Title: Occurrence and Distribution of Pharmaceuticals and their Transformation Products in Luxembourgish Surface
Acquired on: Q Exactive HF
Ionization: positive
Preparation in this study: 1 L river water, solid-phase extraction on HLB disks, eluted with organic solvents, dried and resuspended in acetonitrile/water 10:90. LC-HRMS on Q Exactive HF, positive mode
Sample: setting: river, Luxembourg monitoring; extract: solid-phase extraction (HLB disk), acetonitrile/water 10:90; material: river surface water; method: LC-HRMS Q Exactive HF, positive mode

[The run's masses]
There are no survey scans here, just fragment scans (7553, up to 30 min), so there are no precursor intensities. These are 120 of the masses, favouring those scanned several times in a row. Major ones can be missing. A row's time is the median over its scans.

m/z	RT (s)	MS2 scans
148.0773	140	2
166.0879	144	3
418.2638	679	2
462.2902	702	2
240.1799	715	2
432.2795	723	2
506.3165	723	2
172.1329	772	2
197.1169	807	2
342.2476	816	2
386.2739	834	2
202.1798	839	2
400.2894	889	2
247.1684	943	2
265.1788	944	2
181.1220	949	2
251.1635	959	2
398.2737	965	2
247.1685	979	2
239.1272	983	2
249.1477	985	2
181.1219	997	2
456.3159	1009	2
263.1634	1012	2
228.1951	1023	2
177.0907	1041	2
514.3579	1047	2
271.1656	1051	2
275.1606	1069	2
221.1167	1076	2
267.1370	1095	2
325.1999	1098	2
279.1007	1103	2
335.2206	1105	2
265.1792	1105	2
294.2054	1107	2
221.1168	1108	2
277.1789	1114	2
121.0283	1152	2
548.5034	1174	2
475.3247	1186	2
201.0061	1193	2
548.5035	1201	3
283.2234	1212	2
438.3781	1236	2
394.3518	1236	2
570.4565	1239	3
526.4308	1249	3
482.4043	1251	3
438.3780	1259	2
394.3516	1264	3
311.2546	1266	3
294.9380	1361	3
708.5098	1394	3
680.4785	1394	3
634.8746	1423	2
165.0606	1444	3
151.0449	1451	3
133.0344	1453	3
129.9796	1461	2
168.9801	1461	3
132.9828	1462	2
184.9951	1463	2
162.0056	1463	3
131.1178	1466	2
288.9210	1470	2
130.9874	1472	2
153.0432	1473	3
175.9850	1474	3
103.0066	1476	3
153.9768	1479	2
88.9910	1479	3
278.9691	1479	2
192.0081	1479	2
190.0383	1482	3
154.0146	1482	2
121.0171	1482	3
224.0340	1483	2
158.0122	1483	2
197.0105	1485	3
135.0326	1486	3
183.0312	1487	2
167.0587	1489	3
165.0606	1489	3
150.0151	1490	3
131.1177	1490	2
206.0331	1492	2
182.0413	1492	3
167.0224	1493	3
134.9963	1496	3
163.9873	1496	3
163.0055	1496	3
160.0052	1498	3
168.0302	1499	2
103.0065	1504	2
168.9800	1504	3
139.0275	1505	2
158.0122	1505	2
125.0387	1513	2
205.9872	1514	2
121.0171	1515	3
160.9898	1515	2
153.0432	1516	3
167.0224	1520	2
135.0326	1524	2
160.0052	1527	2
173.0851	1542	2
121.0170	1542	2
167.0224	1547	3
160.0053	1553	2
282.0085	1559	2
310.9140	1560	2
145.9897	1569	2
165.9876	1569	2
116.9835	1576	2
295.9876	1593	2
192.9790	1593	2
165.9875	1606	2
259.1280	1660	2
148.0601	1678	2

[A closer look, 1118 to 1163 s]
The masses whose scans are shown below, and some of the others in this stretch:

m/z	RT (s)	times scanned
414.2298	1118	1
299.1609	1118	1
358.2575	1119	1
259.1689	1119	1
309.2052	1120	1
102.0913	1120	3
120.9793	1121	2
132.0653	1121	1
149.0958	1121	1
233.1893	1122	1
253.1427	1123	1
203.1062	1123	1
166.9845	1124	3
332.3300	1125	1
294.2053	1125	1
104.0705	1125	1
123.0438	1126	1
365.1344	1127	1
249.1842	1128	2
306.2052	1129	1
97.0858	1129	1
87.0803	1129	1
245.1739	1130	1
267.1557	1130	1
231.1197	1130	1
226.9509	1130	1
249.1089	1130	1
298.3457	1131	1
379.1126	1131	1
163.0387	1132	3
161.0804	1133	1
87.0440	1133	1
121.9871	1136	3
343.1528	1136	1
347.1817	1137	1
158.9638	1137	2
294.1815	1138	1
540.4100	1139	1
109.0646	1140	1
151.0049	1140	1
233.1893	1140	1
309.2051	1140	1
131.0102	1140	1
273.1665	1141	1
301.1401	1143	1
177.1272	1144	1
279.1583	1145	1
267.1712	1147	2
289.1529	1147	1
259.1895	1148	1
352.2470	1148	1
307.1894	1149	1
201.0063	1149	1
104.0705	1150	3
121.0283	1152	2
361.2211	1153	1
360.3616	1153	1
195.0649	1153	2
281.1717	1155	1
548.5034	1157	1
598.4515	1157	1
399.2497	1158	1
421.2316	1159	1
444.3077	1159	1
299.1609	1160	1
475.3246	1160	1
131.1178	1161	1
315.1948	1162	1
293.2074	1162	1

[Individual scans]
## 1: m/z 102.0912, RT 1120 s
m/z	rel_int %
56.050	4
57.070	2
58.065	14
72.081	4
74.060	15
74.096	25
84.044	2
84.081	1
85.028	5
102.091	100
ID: Ion formula C5H12NO+; adduct and structure open.
Peak formulas, by exact mass: 102.091: precursor; 84.081: C5H10N+ (loss of H2O); 74.096: C4H12N+ (loss of CO); 74.060: C3H8NO+ (loss of C2H4); 72.081: C4H10N+ (loss of CH2O); 58.065: C3H8N+ (loss of C2H4O); 57.070: C4H9+ (loss of CH3NO); 56.050: C3H6N+ (loss of C2H6O)

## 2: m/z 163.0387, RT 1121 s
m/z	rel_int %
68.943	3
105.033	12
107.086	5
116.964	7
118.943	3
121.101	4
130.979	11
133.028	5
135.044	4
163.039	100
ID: Tentative composition C9H7O3+.

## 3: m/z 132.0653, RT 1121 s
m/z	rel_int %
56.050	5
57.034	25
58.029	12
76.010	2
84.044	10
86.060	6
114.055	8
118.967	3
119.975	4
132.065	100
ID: Ion formula C5H10NO3+; adduct and structure open.
Peak formulas, by exact mass: 132.065: precursor; 114.055: C5H8NO2+ (loss of H2O); 86.060: C4H8NO+ (loss of CH2O2); 84.044: C4H6NO+ (loss of CH4O2); 58.029: C2H4NO+ (loss of C3H6O2); 57.034: C3H5O+ (loss of C2H5NO2); 56.050: C3H6N+ (loss of C2H4O3)

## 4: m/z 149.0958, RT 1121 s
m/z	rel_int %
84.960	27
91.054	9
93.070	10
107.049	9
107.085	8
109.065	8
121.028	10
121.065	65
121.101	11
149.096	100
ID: Ion formula C10H13O+; adduct and structure open.
Peak formulas, by exact mass: 149.096: precursor; 121.101: C9H13+ (loss of CO); 121.065: C8H9O+ (loss of C2H4); 109.065: C7H9O+ (loss of C3H4); 107.085: C8H11+ (loss of C2H2O); 107.049: C7H7O+ (loss of C3H6); 93.070: C7H9+ (loss of C3H4O); 91.054: C7H7+ (loss of C3H6O)

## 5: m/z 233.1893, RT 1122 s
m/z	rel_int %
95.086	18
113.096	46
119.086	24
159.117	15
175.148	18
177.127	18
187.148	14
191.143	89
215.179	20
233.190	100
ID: Ion formula C16H25O+; adduct and structure open.
Peak formulas, by exact mass: 233.190: precursor; 215.179: C16H23+ (loss of H2O); 191.143: C13H19O+ (loss of C3H6); 187.148: C14H19+ (loss of C2H6O); 177.127: C12H17O+ (loss of C4H8); 175.148: C13H19+ (loss of C3H6O); 159.117: C12H15+ (loss of C4H10O); 119.086: C9H11+; 113.096: C7H13O+; 95.086: C7H11+

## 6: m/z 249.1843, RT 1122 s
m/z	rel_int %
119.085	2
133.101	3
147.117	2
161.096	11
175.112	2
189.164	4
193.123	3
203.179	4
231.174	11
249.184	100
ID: Ion formula C16H25O2+; adduct and structure open.
Peak formulas, by exact mass: 249.184: precursor; 231.174: C16H23O+ (loss of H2O); 203.179: C15H23+ (loss of CH2O2); 193.123: C12H17O2+ (loss of C4H8); 189.164: C14H21+ (loss of C2H4O2); 175.112: C12H15O+ (loss of C4H10O); 161.096: C11H13O+ (loss of C5H12O); 147.117: C11H15+; 133.101: C10H13+; 119.085: C9H11+

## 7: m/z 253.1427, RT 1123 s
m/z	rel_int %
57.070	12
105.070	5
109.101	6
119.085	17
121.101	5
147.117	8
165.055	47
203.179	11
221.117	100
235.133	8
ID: Likely formula C14H20O4 ([M+H]+, ion C14H21O4+).
Peak formulas, by exact mass: 235.133: C14H19O3+ (loss of H2O); 221.117: C13H17O3+ (loss of CH4O); 165.055: C9H9O3+ (loss of C5H12O); 147.117: C11H15+; 121.101: C9H13+; 119.085: C9H11+; 109.101: C8H13+; 105.070: C8H9+; 57.070: C4H9+

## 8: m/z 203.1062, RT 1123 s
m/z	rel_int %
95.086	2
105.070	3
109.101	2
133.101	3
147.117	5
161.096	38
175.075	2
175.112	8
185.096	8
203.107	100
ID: Ion formula C13H15O2+; adduct and structure open.
Peak formulas, by exact mass: 203.107: precursor; 185.096: C13H13O+ (loss of H2O); 175.112: C12H15O+ (loss of CO); 175.075: C11H11O2+ (loss of C2H4); 161.096: C11H13O+ (loss of C2H2O); 147.117: C11H15+ (loss of C2O2); 133.101: C10H13+ (loss of C3H2O2); 105.070: C8H9+ (loss of C5H6O2); 95.086: C7H11+

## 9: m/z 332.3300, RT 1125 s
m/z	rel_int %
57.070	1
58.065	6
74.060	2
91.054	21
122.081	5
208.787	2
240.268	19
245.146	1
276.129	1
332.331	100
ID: [M]+ of C23H42N; probably Benzyl-dimethyl-tetradecylammonium, CCCCCCCCCCCCCC[N+](C)(C)Cc1ccccc1 or a near isomer. Class: Benzene and substituted derivatives.
Peak formulas, by exact mass: 332.331: precursor; 240.268: C16H34N+ (loss of C7H8); 91.054: C7H7+; 58.065: C3H8N+; 57.070: C4H9+

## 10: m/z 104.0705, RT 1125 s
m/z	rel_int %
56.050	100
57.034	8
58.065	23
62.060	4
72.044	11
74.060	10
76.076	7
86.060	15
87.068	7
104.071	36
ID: Ion formula C4H10NO2+; adduct and structure open.
Peak formulas, by exact mass: 104.071: precursor; 86.060: C4H8NO+ (loss of H2O); 76.076: C3H10NO+ (loss of CO); 74.060: C3H8NO+ (loss of CH2O); 72.044: C3H6NO+ (loss of CH4O); 62.060: C2H8NO+ (loss of C2H2O); 58.065: C3H8N+ (loss of CH2O2); 57.034: C3H5O+ (loss of CH5NO); 56.050: C3H6N+ (loss of CH4O2)

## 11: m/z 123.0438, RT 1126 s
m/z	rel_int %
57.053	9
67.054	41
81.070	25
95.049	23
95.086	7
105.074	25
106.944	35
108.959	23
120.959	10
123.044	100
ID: Ion formula C7H7O2+; adduct and structure open.

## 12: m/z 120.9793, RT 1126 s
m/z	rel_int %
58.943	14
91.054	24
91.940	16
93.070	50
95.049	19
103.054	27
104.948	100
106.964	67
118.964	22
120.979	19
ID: Reads as nickel adduct ion (NiC2H7O2+).

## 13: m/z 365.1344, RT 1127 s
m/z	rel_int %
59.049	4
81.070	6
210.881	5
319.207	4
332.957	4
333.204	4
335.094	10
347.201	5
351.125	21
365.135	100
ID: Fragments with one fitting formula: 81.070 C6H9+, 59.049 C3H7O+. No formula scored well. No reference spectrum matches.

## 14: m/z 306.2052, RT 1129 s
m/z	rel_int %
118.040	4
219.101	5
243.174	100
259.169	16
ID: Likely formula C18H24O3 ([M+NH4]+, ion C18H28NO3+).
Peak formulas, by exact mass: 259.169: C17H23O2+ (loss of CH5NO); 243.174: C17H23O+ (loss of CH5NO2); 219.101: C13H15O3+ (loss of C5H13N)

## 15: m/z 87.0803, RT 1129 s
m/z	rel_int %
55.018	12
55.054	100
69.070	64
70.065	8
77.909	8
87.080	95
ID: Ion formula C5H11O+; adduct and structure open.
Possible structures for C5H10O [M+H]+ (probability): Cyclopentanol, OC1CCCC1 (0.12); 2-methylbutanal, CCC(C)C=O (0.12); Tetrahydropyran, C1CCOCC1 (0.12); Isovaleraldehyde, CC(C)CC=O (0.10); 3-ethyloxetane, CCC1COC1 (0.09); not listed (0.45)
Peak formulas, by exact mass: 87.080: precursor; 69.070: C5H9+ (loss of H2O); 55.054: C4H7+ (loss of CH4O)

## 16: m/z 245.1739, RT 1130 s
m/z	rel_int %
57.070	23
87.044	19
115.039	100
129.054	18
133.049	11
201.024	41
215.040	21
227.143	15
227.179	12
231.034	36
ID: Likely formula C13H24O4 ([M+H]+, ion C13H25O4+). Class: Fatty Acyls. A better scan would help confirm this.
Peak formulas, by exact mass: 133.049: C5H9O4+; 129.054: C6H9O3+; 115.039: C5H7O3+; 87.044: C4H7O2+; 57.070: C4H9+

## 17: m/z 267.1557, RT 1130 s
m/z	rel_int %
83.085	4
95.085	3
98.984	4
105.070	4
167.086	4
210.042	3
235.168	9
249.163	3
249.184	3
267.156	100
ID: Likely formula C13H24O4 ([M+Na]+, ion C13H24NaO4+). This ion alone may not settle the call.
Peak formulas, by exact mass: 267.156: precursor; 105.070: C8H9+; 95.085: C7H11+; 83.085: C6H11+

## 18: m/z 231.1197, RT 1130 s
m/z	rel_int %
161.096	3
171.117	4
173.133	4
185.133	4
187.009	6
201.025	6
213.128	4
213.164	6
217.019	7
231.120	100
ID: Fragments with one fitting formula: 173.133 C13H17+, 171.117 C13H15+. No formula scored well. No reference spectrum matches.

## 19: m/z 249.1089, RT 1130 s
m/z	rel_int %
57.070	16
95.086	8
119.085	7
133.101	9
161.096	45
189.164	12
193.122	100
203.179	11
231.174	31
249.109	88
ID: Tentative composition C12H18NaO4+. This ion alone may not settle the call.
Peak formulas, by exact mass: 249.109: precursor; 161.096: C11H13O+; 133.101: C10H13+; 119.085: C9H11+; 95.086: C7H11+; 57.070: C4H9+

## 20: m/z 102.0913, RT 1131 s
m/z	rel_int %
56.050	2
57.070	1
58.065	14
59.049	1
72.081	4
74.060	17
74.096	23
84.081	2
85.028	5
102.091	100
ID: Ion formula C5H12NO+; adduct and structure open.
Peak formulas, by exact mass: 102.091: precursor; 84.081: C5H10N+ (loss of H2O); 74.096: C4H12N+ (loss of CO); 74.060: C3H8NO+ (loss of C2H4); 72.081: C4H10N+ (loss of CH2O); 59.049: C3H7O+ (loss of C2H5N); 58.065: C3H8N+ (loss of C2H4O); 57.070: C4H9+ (loss of CH3NO); 56.050: C3H6N+ (loss of C2H6O)

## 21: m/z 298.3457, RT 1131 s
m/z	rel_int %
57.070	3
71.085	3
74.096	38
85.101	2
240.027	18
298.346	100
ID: Ion formula C20H44N+; adduct and structure open. Class: Organonitrogen compounds.
Peak formulas, by exact mass: 298.346: precursor; 85.101: C6H13+; 74.096: C4H12N+; 71.085: C5H11+; 57.070: C4H9+

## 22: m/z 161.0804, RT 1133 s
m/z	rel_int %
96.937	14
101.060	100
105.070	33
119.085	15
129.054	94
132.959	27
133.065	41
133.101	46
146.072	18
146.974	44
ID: Likely formula C7H12O4 ([M+H]+, ion C7H13O4+).

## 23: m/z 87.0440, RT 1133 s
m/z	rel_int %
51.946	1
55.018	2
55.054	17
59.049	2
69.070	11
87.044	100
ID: Ion formula C4H7O2+; adduct and structure open. A better scan would help confirm this.

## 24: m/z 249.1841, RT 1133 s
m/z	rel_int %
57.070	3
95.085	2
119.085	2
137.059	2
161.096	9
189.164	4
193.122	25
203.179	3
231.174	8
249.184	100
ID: Ion formula C16H25O2+; adduct and structure open.
Peak formulas, by exact mass: 249.184: precursor; 231.174: C16H23O+ (loss of H2O); 203.179: C15H23+ (loss of CH2O2); 193.122: C12H17O2+ (loss of C4H8); 189.164: C14H21+ (loss of C2H4O2); 161.096: C11H13O+ (loss of C5H12O); 137.059: C8H9O2+; 119.085: C9H11+; 95.085: C7H11+; 57.070: C4H9+

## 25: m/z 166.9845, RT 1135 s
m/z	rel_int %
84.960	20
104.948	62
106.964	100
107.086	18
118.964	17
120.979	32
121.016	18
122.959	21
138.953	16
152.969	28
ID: Likely inorganic or metal-containing ion.

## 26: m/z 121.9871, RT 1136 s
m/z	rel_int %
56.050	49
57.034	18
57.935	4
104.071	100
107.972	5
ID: Likely inorganic or metal-containing ion. A better scan would help confirm this.

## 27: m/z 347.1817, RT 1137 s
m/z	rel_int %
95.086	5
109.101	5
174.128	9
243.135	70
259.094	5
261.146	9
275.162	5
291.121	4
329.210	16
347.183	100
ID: Fragments with one fitting formula: 174.128 C12H16N+, 109.101 C8H13+, 95.086 C7H11+. Formula candidates: C15H27N2O7+ 0.32. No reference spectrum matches.

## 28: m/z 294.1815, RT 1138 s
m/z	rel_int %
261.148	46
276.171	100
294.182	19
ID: Formula C15H23N3O3 ([M+H]+), rings plus double bonds: 6. No structure assigned.
Peak formulas, by exact mass: 294.182: precursor; 276.171: C15H22N3O2+ (loss of H2O); 261.148: C14H19N3O2+•

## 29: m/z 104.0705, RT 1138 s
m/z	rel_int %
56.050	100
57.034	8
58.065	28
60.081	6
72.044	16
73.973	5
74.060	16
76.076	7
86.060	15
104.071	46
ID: Ion formula C4H10NO2+; adduct and structure open.
Peak formulas, by exact mass: 104.071: precursor; 86.060: C4H8NO+ (loss of H2O); 76.076: C3H10NO+ (loss of CO); 74.060: C3H8NO+ (loss of CH2O); 72.044: C3H6NO+ (loss of CH4O); 60.081: C3H10N+ (loss of CO2); 58.065: C3H8N+ (loss of CH2O2); 57.034: C3H5O+ (loss of CH5NO); 56.050: C3H6N+ (loss of CH4O2)

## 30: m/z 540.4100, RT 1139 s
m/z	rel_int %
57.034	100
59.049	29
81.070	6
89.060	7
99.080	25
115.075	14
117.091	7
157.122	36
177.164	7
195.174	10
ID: Likely formula C27H54O9 ([M+NH4]+, ion C27H58NO9+). Class: Organooxygen compounds.
Possible structures for C27H54O9 [M+NH4]+ (probability): C=CCOCC(C)OCC(C)OCC(C)OCC(C)OCC(C)OCC(C)OCC(C)OCC(C)O (in silico) (0.19); C=CCOC(C)COC(C)COC(C)COC(C)COC(C)COC(C)COC(C)COC(C)CO (in silico) (0.03); not listed (0.78)
Peak formulas, by exact mass: 195.174: C13H23O+; 177.164: C13H21+; 157.122: C9H17O2+; 117.091: C6H13O2+; 115.075: C6H11O2+; 99.080: C6H11O+; 89.060: C4H9O2+; 81.070: C6H9+; 59.049: C3H7O+; 57.034: C3H5O+

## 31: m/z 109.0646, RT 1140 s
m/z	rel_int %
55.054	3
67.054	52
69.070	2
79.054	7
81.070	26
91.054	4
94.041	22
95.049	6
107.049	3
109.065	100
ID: Ion formula C7H9O+; adduct and structure open.
Peak formulas, by exact mass: 109.065: precursor; 95.049: C6H7O+ (loss of CH2); 94.041: C6H6O+•; 91.054: C7H7+ (loss of H2O); 81.070: C6H9+ (loss of CO); 79.054: C6H7+ (loss of CH2O); 67.054: C5H7+ (loss of C2H2O); 55.054: C4H7+ (loss of C3H2O)

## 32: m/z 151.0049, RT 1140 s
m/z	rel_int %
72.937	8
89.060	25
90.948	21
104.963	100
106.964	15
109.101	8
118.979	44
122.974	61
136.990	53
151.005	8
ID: Likely inorganic or metal-containing ion.

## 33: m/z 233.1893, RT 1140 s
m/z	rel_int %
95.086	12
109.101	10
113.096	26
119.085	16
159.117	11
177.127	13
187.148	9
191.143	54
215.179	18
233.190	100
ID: Ion formula C16H25O+; adduct and structure open.
Peak formulas, by exact mass: 233.190: precursor; 215.179: C16H23+ (loss of H2O); 191.143: C13H19O+ (loss of C3H6); 187.148: C14H19+ (loss of C2H6O); 177.127: C12H17O+ (loss of C4H8); 159.117: C12H15+ (loss of C4H10O); 119.085: C9H11+; 113.096: C7H13O+; 109.101: C8H13+; 95.086: C7H11+

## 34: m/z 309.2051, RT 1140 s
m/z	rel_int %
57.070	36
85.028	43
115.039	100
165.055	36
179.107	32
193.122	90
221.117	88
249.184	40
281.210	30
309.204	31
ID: Likely formula C18H28O4 ([M+H]+, ion C18H29O4+).
Peak formulas, by exact mass: 309.204: precursor; 281.210: C17H29O3+ (loss of CO); 249.184: C16H25O2+ (loss of C2H4O2); 221.117: C13H17O3+ (loss of C5H12O); 193.122: C12H17O2+; 179.107: C11H15O2+; 165.055: C9H9O3+; 115.039: C5H7O3+; 85.028: C4H5O2+; 57.070: C4H9+

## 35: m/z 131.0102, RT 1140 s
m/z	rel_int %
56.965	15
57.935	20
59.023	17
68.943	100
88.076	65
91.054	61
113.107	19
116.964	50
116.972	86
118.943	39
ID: Likely inorganic or metal-containing ion.

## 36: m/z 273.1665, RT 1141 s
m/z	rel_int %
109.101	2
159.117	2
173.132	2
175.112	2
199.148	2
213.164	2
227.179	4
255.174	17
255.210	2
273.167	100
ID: Fragments with one fitting formula: 173.132 C13H17+, 159.117 C12H15+, 109.101 C8H13+. No formula scored well. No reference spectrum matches.

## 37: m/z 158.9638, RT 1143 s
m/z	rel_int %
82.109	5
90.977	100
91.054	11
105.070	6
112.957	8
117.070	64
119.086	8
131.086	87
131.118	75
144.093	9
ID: Likely salt cluster ion. A better scan would help confirm this.

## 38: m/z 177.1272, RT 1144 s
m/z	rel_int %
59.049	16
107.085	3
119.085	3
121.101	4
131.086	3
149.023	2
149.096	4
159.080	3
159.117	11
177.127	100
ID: Ion formula C12H17O+; adduct and structure open.
Peak formulas, by exact mass: 177.127: precursor; 159.117: C12H15+ (loss of H2O); 149.096: C10H13O+ (loss of C2H4); 131.086: C10H11+ (loss of C2H6O); 121.101: C9H13+ (loss of C3H4O); 119.085: C9H11+ (loss of C3H6O); 107.085: C8H11+ (loss of C4H6O); 59.049: C3H7O+

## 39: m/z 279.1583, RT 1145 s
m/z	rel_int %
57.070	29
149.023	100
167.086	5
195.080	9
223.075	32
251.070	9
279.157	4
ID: Likely formula C16H22O4 ([M+H]+, ion C16H23O4+). Class: Benzene and substituted derivatives.
Possible structures for C16H22O4 [M+H]+ (probability): Diisobutyl phthalate, CC(C)COC(=O)c1ccccc1C(=O)OCC(C)C (0.09); Octyl hydrogen phthalate, CCCCCCCCOC(=O)c1ccccc1C(=O)O (0.04); Dibutyl phthalate, CCCCOC(=O)c1ccccc1C(=O)OCCCC (0.03); not listed (0.84)
Peak formulas, by exact mass: 279.157: precursor; 195.080: C14H11O+; 167.086: C13H11+; 149.023: C8H5O3+; 57.070: C4H9+

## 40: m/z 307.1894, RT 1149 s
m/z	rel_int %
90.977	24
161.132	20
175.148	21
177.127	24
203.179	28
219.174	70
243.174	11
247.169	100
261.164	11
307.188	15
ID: Ion formula C18H27O4+; adduct and structure open.
Peak formulas, by exact mass: 307.188: precursor; 247.169: C16H23O2+ (loss of C2H4O2); 243.174: C17H23O+ (loss of CH2O2 + H2O); 219.174: C15H23O+ (loss of C3H4O3); 203.179: C15H23+; 177.127: C12H17O+; 175.148: C13H19+; 161.132: C12H17+

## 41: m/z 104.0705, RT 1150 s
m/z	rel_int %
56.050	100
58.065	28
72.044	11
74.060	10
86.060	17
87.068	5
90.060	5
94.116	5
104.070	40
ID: Ion formula C4H10NO2+; adduct and structure open.
Peak formulas, by exact mass: 104.070: precursor; 86.060: C4H8NO+ (loss of H2O); 74.060: C3H8NO+ (loss of CH2O); 72.044: C3H6NO+ (loss of CH4O); 58.065: C3H8N+ (loss of CH2O2); 56.050: C3H6N+ (loss of CH4O2)

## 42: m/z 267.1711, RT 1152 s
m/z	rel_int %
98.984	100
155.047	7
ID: Tributyl phosphate, CCCCOP(=O)(OCCCC)OCCCC; C12H27O4P, [M+H]+. No standard was run. Class: Organic phosphoric acids and derivatives.
Possible structures for C12H27O4P [M+H]+ (probability): Tributyl phosphate, CCCCOP(=O)(OCCCC)OCCCC (0.92); not listed (0.08)
Peak formulas, by exact mass: 155.047: C4H12O4P+; 98.984: H4O4P+

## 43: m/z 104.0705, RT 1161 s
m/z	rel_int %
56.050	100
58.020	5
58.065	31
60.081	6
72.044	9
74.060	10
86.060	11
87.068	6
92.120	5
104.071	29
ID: Ion formula C4H10NO2+; adduct and structure open.
Peak formulas, by exact mass: 104.071: precursor; 86.060: C4H8NO+ (loss of H2O); 74.060: C3H8NO+ (loss of CH2O); 72.044: C3H6NO+ (loss of CH4O); 60.081: C3H10N+ (loss of CO2); 58.065: C3H8N+ (loss of CH2O2); 56.050: C3H6N+ (loss of CH4O2)

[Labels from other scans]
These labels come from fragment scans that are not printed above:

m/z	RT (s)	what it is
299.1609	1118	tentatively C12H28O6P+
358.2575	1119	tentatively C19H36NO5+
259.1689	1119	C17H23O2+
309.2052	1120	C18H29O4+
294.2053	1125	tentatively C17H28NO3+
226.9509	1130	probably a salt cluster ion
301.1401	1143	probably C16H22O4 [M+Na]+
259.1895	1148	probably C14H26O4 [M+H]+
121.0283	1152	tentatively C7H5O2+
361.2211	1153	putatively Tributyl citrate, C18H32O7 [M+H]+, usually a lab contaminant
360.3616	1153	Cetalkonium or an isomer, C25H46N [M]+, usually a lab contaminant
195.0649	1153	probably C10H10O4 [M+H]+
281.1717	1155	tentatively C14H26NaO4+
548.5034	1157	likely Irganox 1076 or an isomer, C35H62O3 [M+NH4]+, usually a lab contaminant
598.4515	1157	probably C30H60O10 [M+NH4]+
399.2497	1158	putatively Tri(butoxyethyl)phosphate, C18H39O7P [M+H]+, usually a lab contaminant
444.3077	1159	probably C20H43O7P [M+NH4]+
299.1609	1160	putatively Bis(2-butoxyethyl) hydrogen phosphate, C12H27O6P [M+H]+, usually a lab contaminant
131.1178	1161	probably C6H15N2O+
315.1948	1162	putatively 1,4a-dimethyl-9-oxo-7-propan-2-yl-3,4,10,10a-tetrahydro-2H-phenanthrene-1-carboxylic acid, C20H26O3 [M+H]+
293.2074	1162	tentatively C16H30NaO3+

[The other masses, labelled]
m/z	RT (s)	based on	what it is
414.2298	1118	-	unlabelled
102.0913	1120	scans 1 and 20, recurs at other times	C5H12NO+ (perhaps background, or a peak's tail)
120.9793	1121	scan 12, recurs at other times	probably a nickel adduct ion (perhaps background, or a peak's tail)
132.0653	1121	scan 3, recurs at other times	C5H10NO3+ (perhaps background, or a peak's tail)
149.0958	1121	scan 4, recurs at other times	C10H13O+ (perhaps background, or a peak's tail)
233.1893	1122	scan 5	C16H25O+
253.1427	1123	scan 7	probably C14H20O4 [M+H]+
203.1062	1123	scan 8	C13H15O2+
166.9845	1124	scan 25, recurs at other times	probably an inorganic or metal-containing ion (perhaps background, or a peak's tail)
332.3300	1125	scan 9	likely Benzyl-dimethyl-tetradecylammonium or an isomer, C23H42N [M]+, usually a lab contaminant
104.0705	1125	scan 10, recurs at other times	C4H10NO2+ (perhaps background, or a peak's tail)
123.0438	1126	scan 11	probably C7H7O2+
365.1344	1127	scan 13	unlabelled
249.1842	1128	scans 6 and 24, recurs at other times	C16H25O2+ (perhaps background, or a peak's tail)
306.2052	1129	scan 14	probably C18H24O3 [M+NH4]+
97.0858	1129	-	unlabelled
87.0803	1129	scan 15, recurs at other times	C5H11O+ (perhaps background, or a peak's tail)
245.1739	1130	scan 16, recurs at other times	probably C13H24O4 [M+H]+ (perhaps background, or a peak's tail)
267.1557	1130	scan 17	probably C13H24O4 [M+Na]+
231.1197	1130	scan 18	unlabelled
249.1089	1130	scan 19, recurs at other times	tentatively C12H18NaO4+ (perhaps background, or a peak's tail)
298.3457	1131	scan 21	C20H44N+
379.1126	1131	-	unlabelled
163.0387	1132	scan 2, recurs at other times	tentatively C9H7O3+ (perhaps background, or a peak's tail)
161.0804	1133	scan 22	probably C7H12O4 [M+H]+
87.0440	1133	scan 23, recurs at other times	probably C4H7O2+ (perhaps background, or a peak's tail)
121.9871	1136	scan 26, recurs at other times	probably an inorganic or metal-containing ion (perhaps background, or a peak's tail)
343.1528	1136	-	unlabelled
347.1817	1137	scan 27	unlabelled
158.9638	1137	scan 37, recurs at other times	probably a salt cluster ion (perhaps background, or a peak's tail)
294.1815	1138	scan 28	probably C15H23N3O3 [M+H]+
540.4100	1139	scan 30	probably C27H54O9 [M+NH4]+
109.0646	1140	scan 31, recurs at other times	C7H9O+ (perhaps background, or a peak's tail)
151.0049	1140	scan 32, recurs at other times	probably an inorganic or metal-containing ion (perhaps background, or a peak's tail)
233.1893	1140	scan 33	C16H25O+
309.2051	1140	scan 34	probably C18H28O4 [M+H]+
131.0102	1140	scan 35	probably an inorganic or metal-containing ion
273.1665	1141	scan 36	unlabelled
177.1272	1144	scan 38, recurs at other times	C12H17O+ (perhaps background, or a peak's tail)
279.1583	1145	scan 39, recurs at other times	probably C16H22O4 [M+H]+ (perhaps background, or a peak's tail)
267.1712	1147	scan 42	Tributyl phosphate, C12H27O4P [M+H]+, usually a lab contaminant
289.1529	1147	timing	probably [M+Na]+ of the molecule that gives 267.1712 (Tributyl phosphate), usually a lab contaminant
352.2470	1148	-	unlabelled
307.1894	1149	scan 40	C18H27O4+
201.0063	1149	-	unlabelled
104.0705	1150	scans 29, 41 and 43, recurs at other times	C4H10NO2+ (perhaps background, or a peak's tail)
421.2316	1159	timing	probably [M+Na]+ of the molecule that gives 399.2497 (putatively Tri(butoxyethyl)phosphate), usually a lab contaminant
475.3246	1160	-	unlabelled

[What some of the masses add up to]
- At 1147 s, 2 masses probably come from one molecule, Tributyl phosphate (C12H27O4P), usually a lab contaminant: 267.1712 [M+H]+ and 289.1529 [M+Na]+.
- At 1158 s, 2 masses probably come from one molecule, putatively Tri(butoxyethyl)phosphate (C18H39O7P), usually a lab contaminant: 399.2497 [M+H]+ and 421.2316 [M+Na]+.